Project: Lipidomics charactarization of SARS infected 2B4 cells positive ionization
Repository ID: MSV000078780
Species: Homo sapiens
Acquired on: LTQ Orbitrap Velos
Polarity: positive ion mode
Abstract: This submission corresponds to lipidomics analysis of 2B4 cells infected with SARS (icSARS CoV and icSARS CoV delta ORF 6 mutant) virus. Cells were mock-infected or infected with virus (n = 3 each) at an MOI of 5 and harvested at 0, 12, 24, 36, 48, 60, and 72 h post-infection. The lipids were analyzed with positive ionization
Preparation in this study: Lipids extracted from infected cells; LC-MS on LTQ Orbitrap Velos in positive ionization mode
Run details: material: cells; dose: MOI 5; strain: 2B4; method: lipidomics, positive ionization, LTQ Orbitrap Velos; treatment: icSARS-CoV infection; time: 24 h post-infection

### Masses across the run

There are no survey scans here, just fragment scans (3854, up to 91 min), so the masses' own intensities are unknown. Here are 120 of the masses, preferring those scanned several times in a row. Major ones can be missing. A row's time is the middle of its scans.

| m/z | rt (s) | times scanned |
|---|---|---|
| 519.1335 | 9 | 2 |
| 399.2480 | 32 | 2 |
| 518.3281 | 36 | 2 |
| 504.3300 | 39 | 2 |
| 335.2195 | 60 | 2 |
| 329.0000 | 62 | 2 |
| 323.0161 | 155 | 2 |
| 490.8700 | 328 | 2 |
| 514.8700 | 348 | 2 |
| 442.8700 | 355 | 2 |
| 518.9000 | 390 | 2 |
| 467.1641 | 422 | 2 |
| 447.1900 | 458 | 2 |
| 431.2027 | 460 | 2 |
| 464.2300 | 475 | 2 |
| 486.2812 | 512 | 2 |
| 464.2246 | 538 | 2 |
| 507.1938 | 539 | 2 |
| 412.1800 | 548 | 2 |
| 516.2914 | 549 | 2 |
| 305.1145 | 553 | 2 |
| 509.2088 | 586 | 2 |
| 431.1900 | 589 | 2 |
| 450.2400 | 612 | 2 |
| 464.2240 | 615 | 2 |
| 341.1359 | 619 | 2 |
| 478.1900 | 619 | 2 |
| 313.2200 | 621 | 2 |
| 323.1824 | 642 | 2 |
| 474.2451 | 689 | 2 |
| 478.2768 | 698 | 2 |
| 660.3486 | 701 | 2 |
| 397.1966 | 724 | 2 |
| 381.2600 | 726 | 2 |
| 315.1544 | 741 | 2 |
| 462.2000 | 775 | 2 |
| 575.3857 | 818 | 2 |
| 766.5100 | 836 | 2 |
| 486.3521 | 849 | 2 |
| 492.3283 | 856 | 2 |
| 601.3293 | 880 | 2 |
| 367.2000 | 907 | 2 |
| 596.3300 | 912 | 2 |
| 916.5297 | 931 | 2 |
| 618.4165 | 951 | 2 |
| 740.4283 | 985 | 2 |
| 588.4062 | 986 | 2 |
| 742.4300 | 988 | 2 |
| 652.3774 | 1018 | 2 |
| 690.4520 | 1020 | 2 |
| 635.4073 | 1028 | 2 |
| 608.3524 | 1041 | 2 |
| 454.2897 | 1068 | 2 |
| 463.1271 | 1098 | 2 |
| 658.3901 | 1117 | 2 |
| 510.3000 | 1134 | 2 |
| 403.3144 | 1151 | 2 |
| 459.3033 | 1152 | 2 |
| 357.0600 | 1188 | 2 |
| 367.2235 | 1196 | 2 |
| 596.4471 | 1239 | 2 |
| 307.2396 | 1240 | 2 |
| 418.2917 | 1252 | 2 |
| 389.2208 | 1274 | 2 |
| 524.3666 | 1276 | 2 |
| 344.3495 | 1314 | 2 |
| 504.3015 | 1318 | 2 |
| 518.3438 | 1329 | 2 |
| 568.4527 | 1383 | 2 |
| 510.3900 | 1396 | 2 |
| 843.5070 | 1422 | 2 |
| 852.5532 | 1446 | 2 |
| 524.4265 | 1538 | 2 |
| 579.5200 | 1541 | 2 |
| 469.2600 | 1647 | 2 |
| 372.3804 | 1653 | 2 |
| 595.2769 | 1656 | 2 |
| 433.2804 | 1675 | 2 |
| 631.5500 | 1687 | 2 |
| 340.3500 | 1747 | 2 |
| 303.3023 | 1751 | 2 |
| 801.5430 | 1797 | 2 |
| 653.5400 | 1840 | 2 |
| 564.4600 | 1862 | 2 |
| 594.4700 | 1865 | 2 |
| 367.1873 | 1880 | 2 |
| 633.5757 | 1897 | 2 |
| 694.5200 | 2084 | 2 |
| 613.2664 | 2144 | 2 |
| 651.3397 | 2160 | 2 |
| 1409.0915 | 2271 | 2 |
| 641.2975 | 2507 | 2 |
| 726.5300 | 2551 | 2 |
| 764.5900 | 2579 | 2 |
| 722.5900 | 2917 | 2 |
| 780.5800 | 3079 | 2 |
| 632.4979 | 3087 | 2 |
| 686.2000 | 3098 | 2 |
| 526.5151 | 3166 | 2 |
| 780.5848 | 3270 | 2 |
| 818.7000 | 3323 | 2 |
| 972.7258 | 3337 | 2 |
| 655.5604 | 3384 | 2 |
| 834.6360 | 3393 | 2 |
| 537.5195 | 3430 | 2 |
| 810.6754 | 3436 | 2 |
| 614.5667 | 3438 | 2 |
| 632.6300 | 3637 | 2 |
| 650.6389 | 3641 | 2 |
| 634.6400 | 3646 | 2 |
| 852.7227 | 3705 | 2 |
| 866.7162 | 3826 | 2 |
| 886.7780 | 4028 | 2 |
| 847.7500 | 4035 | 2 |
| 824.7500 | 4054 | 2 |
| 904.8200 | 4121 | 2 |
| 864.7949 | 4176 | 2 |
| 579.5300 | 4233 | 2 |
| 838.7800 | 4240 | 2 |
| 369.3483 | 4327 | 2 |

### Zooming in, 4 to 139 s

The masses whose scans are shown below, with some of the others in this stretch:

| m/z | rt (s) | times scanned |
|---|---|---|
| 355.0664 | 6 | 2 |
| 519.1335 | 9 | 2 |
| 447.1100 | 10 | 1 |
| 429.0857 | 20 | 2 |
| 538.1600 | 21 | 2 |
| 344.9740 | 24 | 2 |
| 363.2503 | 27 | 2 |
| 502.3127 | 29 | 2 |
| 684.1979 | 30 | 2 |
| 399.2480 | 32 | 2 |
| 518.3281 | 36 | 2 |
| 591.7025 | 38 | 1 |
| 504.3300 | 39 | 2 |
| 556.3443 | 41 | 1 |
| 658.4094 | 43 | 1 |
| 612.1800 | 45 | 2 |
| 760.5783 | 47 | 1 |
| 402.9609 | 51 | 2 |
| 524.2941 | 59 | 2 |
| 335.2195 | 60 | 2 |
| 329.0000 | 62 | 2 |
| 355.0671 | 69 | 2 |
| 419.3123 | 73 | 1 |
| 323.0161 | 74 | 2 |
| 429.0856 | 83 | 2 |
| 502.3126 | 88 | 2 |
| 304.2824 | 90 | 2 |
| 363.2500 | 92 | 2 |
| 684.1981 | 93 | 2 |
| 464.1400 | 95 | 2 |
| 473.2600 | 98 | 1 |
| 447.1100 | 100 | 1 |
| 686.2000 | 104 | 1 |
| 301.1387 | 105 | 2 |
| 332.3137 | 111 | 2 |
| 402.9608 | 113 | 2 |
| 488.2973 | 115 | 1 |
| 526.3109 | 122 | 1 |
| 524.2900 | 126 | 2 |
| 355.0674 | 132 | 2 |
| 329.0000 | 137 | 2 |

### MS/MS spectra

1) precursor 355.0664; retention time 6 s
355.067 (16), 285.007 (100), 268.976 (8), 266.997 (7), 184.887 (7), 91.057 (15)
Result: Likely siloxane background ion.

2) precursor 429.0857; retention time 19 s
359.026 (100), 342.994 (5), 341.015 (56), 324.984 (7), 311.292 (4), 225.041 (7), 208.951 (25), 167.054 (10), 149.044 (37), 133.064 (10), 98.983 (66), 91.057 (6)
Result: Likely siloxane background ion.

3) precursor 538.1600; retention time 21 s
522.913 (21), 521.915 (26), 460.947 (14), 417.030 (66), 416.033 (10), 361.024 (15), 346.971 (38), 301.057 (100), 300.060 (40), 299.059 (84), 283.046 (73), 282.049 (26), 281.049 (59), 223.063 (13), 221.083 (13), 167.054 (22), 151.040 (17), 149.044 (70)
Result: Fragments with one fitting formula: 149.044 C5H9O5+. No confident formula. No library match.

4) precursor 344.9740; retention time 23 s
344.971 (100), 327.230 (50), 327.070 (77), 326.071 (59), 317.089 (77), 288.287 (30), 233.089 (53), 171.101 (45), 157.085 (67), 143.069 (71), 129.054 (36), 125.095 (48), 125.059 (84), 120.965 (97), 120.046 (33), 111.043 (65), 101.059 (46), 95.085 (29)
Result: Fragments with one fitting formula: 143.069 C7H11O3+, 129.054 C6H9O3+, 125.059 C7H9O2+, 111.043 C6H7O2+, 101.059 C5H9O2+, 95.085 C7H11+. No confident formula. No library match.

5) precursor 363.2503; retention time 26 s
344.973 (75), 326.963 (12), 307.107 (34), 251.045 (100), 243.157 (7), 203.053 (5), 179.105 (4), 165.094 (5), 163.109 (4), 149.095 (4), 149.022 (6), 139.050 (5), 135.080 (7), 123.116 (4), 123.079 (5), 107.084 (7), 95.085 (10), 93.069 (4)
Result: Ion formula probably C22H35O4+. Much of the strong signal is not assigned to this ion.

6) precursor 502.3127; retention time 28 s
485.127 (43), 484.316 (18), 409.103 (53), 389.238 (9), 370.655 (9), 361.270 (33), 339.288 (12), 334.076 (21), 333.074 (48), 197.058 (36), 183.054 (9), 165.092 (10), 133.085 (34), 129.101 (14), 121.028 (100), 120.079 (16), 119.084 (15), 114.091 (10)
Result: Ion formula probably C29H44NO6+. This scan alone may not settle the call.
Peak formulas, by exact mass:
  114.091 C6H12NO+
  119.084 C9H11+
  120.079 C8H10N+
  121.028 C7H5O2+
  197.058 C13H9O2+
  339.288 C21H39O3+
  361.270 C23H37O3+

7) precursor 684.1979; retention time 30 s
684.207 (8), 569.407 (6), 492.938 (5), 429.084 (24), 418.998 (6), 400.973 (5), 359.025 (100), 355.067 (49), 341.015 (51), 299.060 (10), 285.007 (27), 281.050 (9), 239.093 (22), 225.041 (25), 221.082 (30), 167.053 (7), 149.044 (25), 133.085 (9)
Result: Likely siloxane background ion.

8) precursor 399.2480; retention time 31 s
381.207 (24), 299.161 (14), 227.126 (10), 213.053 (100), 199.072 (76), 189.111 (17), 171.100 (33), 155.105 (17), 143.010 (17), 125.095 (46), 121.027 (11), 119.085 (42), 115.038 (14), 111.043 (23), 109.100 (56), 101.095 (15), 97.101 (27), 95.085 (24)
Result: Ion formula probably C18H40O7P+. This scan alone may not settle the call.
Peak formulas, by exact mass:
  95.085 C7H11+
  97.101 C7H13+
  101.095 C6H13O+
  109.100 C8H13+
  111.043 C6H7O2+
  115.038 C5H7O3+
  119.085 C9H11+
  121.027 C7H5O2+
  125.095 C8H13O+
  143.010 C2H8O5P+
  155.105 C9H15O2+
  171.100 C9H15O3+
  189.111 C9H17O4+
  199.072 C6H16O5P+
  299.161 C12H28O6P+

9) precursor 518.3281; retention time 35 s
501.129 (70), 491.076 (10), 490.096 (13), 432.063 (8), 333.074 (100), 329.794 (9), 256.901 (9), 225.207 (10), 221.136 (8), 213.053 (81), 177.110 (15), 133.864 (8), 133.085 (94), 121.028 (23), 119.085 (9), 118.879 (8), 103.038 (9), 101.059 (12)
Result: Fragments with one fitting formula: 133.085 C6H13O3+, 119.085 C9H11+, 103.038 C4H7O3+, 101.059 C5H9O2+. Commonly read as 133.085 (polyethylene glycol unit), though other structures fit. No confident formula. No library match.

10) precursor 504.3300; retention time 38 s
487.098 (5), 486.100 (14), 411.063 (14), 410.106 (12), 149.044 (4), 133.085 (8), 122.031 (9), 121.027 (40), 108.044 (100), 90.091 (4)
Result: Fragments with one fitting formula: 133.085 C6H13O3+, 108.044 C6H6NO+. No confident formula. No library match.

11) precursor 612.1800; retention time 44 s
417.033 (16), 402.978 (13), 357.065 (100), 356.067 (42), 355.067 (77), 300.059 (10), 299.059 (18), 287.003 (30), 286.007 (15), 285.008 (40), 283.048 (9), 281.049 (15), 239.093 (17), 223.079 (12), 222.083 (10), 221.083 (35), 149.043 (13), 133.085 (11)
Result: Fragments with one fitting formula: 133.085 C6H13O3+. No confident formula. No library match.

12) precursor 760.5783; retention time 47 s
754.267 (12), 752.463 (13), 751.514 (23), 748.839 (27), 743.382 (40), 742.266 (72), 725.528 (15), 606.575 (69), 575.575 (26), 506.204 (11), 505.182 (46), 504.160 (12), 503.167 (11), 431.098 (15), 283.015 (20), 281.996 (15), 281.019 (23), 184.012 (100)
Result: Probably PC 34:1, C42H82NO8P, as [M+H]+. Much of the strong signal is not assigned to this ion.

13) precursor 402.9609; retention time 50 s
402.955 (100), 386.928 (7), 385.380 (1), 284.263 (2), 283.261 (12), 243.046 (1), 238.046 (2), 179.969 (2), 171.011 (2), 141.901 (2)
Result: Likely inorganic or metal-containing ion. This scan alone may not settle the call.

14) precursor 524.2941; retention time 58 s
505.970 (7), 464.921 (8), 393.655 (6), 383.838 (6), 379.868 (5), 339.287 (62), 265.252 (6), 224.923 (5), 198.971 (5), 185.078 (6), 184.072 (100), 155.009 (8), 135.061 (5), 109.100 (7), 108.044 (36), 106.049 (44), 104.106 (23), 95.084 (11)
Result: Lipid LPS 18:1 (C24H46NO9P, [M+H]+); chains and positions are not fixed.
Peak formulas, by exact mass:
  95.084 C7H11+
  104.106 C5H14NO+
  106.049 C3H8NO3+
  108.044 C6H6NO+
  109.100 C8H13+
  155.009 C3H8O5P+
  184.072 C5H15NO4P+
  265.252 C18H33O+
  339.287 C21H39O3+

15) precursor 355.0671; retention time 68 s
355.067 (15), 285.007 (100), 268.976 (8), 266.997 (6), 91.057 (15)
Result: Likely siloxane background ion.

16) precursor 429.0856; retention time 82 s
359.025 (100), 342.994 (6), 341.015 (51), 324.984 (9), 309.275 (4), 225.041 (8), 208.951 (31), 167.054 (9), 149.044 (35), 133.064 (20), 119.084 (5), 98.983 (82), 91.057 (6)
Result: Likely siloxane background ion.

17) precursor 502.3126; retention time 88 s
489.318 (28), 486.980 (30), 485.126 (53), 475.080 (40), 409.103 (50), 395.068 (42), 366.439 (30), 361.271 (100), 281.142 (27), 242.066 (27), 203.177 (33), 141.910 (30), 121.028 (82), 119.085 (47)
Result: Ion formula probably C29H44NO6+.

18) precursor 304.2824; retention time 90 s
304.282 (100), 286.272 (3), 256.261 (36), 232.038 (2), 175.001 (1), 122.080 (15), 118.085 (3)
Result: [M+H]+ of C17H37NO3; a weak lead is N,N-bis(2-hydroxyethyl)tridecan-1-amine oxide, CCCCCCCCCCCCC[N+]([O-])(CCO)CCO or something close to it.
Peak formulas, by exact mass:
  118.085 C5H12NO2+
  122.080 C4H12NO3+
  256.261 C16H34NO+ (loss of CH4O2)
  286.272 C17H36NO2+ (loss of H2O)
  304.282 precursor
Ranked candidates for C17H37NO3 [M+H]+:
  N,N-bis(2-hydroxyethyl)tridecan-1-amine oxide, CCCCCCCCCCCCC[N+]([O-])(CCO)CCO, p=0.39
  not listed, p=0.61

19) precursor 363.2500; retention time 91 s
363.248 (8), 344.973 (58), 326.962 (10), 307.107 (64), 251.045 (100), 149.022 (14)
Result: Ion formula probably C22H35O4+. Much of the strong signal is not assigned to this ion.

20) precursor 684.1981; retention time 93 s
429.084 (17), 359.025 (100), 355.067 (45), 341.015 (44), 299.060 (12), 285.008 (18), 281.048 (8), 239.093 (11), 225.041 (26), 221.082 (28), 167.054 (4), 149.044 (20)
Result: Likely siloxane background ion.

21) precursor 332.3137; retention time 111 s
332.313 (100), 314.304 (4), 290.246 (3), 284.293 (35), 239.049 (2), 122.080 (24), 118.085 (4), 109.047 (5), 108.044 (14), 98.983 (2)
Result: Formula C19H41NO3 ([M+H]+), rings plus double bonds: 0. No structure assigned.
Peak formulas, by exact mass:
  118.085 C5H12NO2+
  122.080 C4H12NO3+
  284.293 C18H38NO+ (loss of CH4O2)
  314.304 C19H40NO2+ (loss of H2O)
  332.313 precursor

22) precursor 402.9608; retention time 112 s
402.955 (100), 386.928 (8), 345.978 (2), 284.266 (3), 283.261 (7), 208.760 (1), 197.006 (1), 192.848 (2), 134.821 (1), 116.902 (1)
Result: Likely inorganic or metal-containing ion. This scan alone may not settle the call.

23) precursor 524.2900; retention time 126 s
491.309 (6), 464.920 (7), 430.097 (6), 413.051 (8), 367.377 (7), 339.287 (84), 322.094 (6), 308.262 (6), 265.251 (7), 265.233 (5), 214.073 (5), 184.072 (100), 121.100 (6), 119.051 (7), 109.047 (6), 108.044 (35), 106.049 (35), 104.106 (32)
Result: Fragments with one fitting formula: 121.100 C9H13+, 108.044 C6H6NO+, 106.049 C3H8NO3+, 104.106 C5H14NO+. Commonly read as 104.106 (choline), though other structures fit. No confident formula. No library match.

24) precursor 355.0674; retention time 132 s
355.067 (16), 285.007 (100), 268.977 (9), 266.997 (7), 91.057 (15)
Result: Likely siloxane background ion.

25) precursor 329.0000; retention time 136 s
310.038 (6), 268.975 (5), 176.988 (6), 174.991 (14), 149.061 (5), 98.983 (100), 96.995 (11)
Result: Ion formula probably C10H14KN2O4S2+.
Peak formulas, by exact mass:
  96.995 CH5O3S+
  98.983 C2H4KO2+
  149.061 C6H13O2S+
  176.988 C6H6KN2S+
Ranked candidates for C10H14N2O4S2 [M+K]+:
  sultiame, NS(=O)(=O)c1ccc(N2CCCCS2(=O)=O)cc1, p=0.43
  not listed, p=0.57

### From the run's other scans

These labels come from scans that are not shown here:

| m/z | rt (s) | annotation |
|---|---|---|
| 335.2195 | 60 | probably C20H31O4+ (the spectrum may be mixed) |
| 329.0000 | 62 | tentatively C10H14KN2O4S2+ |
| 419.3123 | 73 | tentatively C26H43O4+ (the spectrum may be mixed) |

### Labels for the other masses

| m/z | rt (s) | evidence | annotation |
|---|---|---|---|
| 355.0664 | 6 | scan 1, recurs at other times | probably a siloxane background ion (perhaps background, or a peak's tail) |
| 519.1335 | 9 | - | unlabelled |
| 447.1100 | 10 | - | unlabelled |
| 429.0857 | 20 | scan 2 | probably a siloxane background ion |
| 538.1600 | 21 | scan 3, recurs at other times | unlabelled (perhaps background, or a peak's tail) |
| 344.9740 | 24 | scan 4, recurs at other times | unlabelled (perhaps background, or a peak's tail) |
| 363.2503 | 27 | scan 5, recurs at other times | tentatively C22H35O4+ (the spectrum may be mixed) (perhaps background, or a peak's tail) |
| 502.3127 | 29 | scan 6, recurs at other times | tentatively C29H44NO6+ (perhaps background, or a peak's tail) |
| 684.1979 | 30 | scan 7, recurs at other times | probably a siloxane background ion (perhaps background, or a peak's tail) |
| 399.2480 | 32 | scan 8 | tentatively C18H40O7P+ |
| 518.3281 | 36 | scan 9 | unlabelled |
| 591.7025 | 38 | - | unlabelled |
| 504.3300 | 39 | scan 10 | unlabelled |
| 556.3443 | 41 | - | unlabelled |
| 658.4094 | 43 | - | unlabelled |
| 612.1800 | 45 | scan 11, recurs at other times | unlabelled (perhaps background, or a peak's tail) |
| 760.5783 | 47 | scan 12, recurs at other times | likely PC 34:1, C42H82NO8P [M+H]+ (the spectrum may be mixed) (perhaps background, or a peak's tail) |
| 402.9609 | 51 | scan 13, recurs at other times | probably an inorganic or metal-containing ion (perhaps background, or a peak's tail) |
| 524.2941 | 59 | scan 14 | LPS 18:1, C24H46NO9P [M+H]+ |
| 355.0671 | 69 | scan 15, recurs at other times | probably a siloxane background ion (perhaps background, or a peak's tail) |
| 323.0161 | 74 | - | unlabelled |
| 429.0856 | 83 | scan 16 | probably a siloxane background ion |
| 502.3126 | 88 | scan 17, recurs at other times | tentatively C29H44NO6+ (perhaps background, or a peak's tail) |
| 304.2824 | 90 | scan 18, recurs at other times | tentatively N,N-bis(2-hydroxyethyl)tridecan-1-amine oxide or an isomer, C17H37NO3 [M+H]+, usually a lab contaminant (perhaps background, or a peak's tail) |
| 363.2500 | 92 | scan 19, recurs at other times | tentatively C22H35O4+ (the spectrum may be mixed) (perhaps background, or a peak's tail) |
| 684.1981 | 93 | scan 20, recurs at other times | probably a siloxane background ion (perhaps background, or a peak's tail) |
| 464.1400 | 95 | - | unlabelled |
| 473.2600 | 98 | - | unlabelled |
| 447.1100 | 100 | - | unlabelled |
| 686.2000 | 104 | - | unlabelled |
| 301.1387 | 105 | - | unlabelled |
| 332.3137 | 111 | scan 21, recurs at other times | probably C19H41NO3 [M+H]+ (perhaps background, or a peak's tail) |
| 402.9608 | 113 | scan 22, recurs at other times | probably an inorganic or metal-containing ion (perhaps background, or a peak's tail) |
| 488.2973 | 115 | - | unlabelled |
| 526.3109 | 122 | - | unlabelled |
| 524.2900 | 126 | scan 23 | unlabelled |
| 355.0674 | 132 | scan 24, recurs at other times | probably a siloxane background ion (perhaps background, or a peak's tail) |
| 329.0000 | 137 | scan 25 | tentatively C10H14KN2O4S2+ |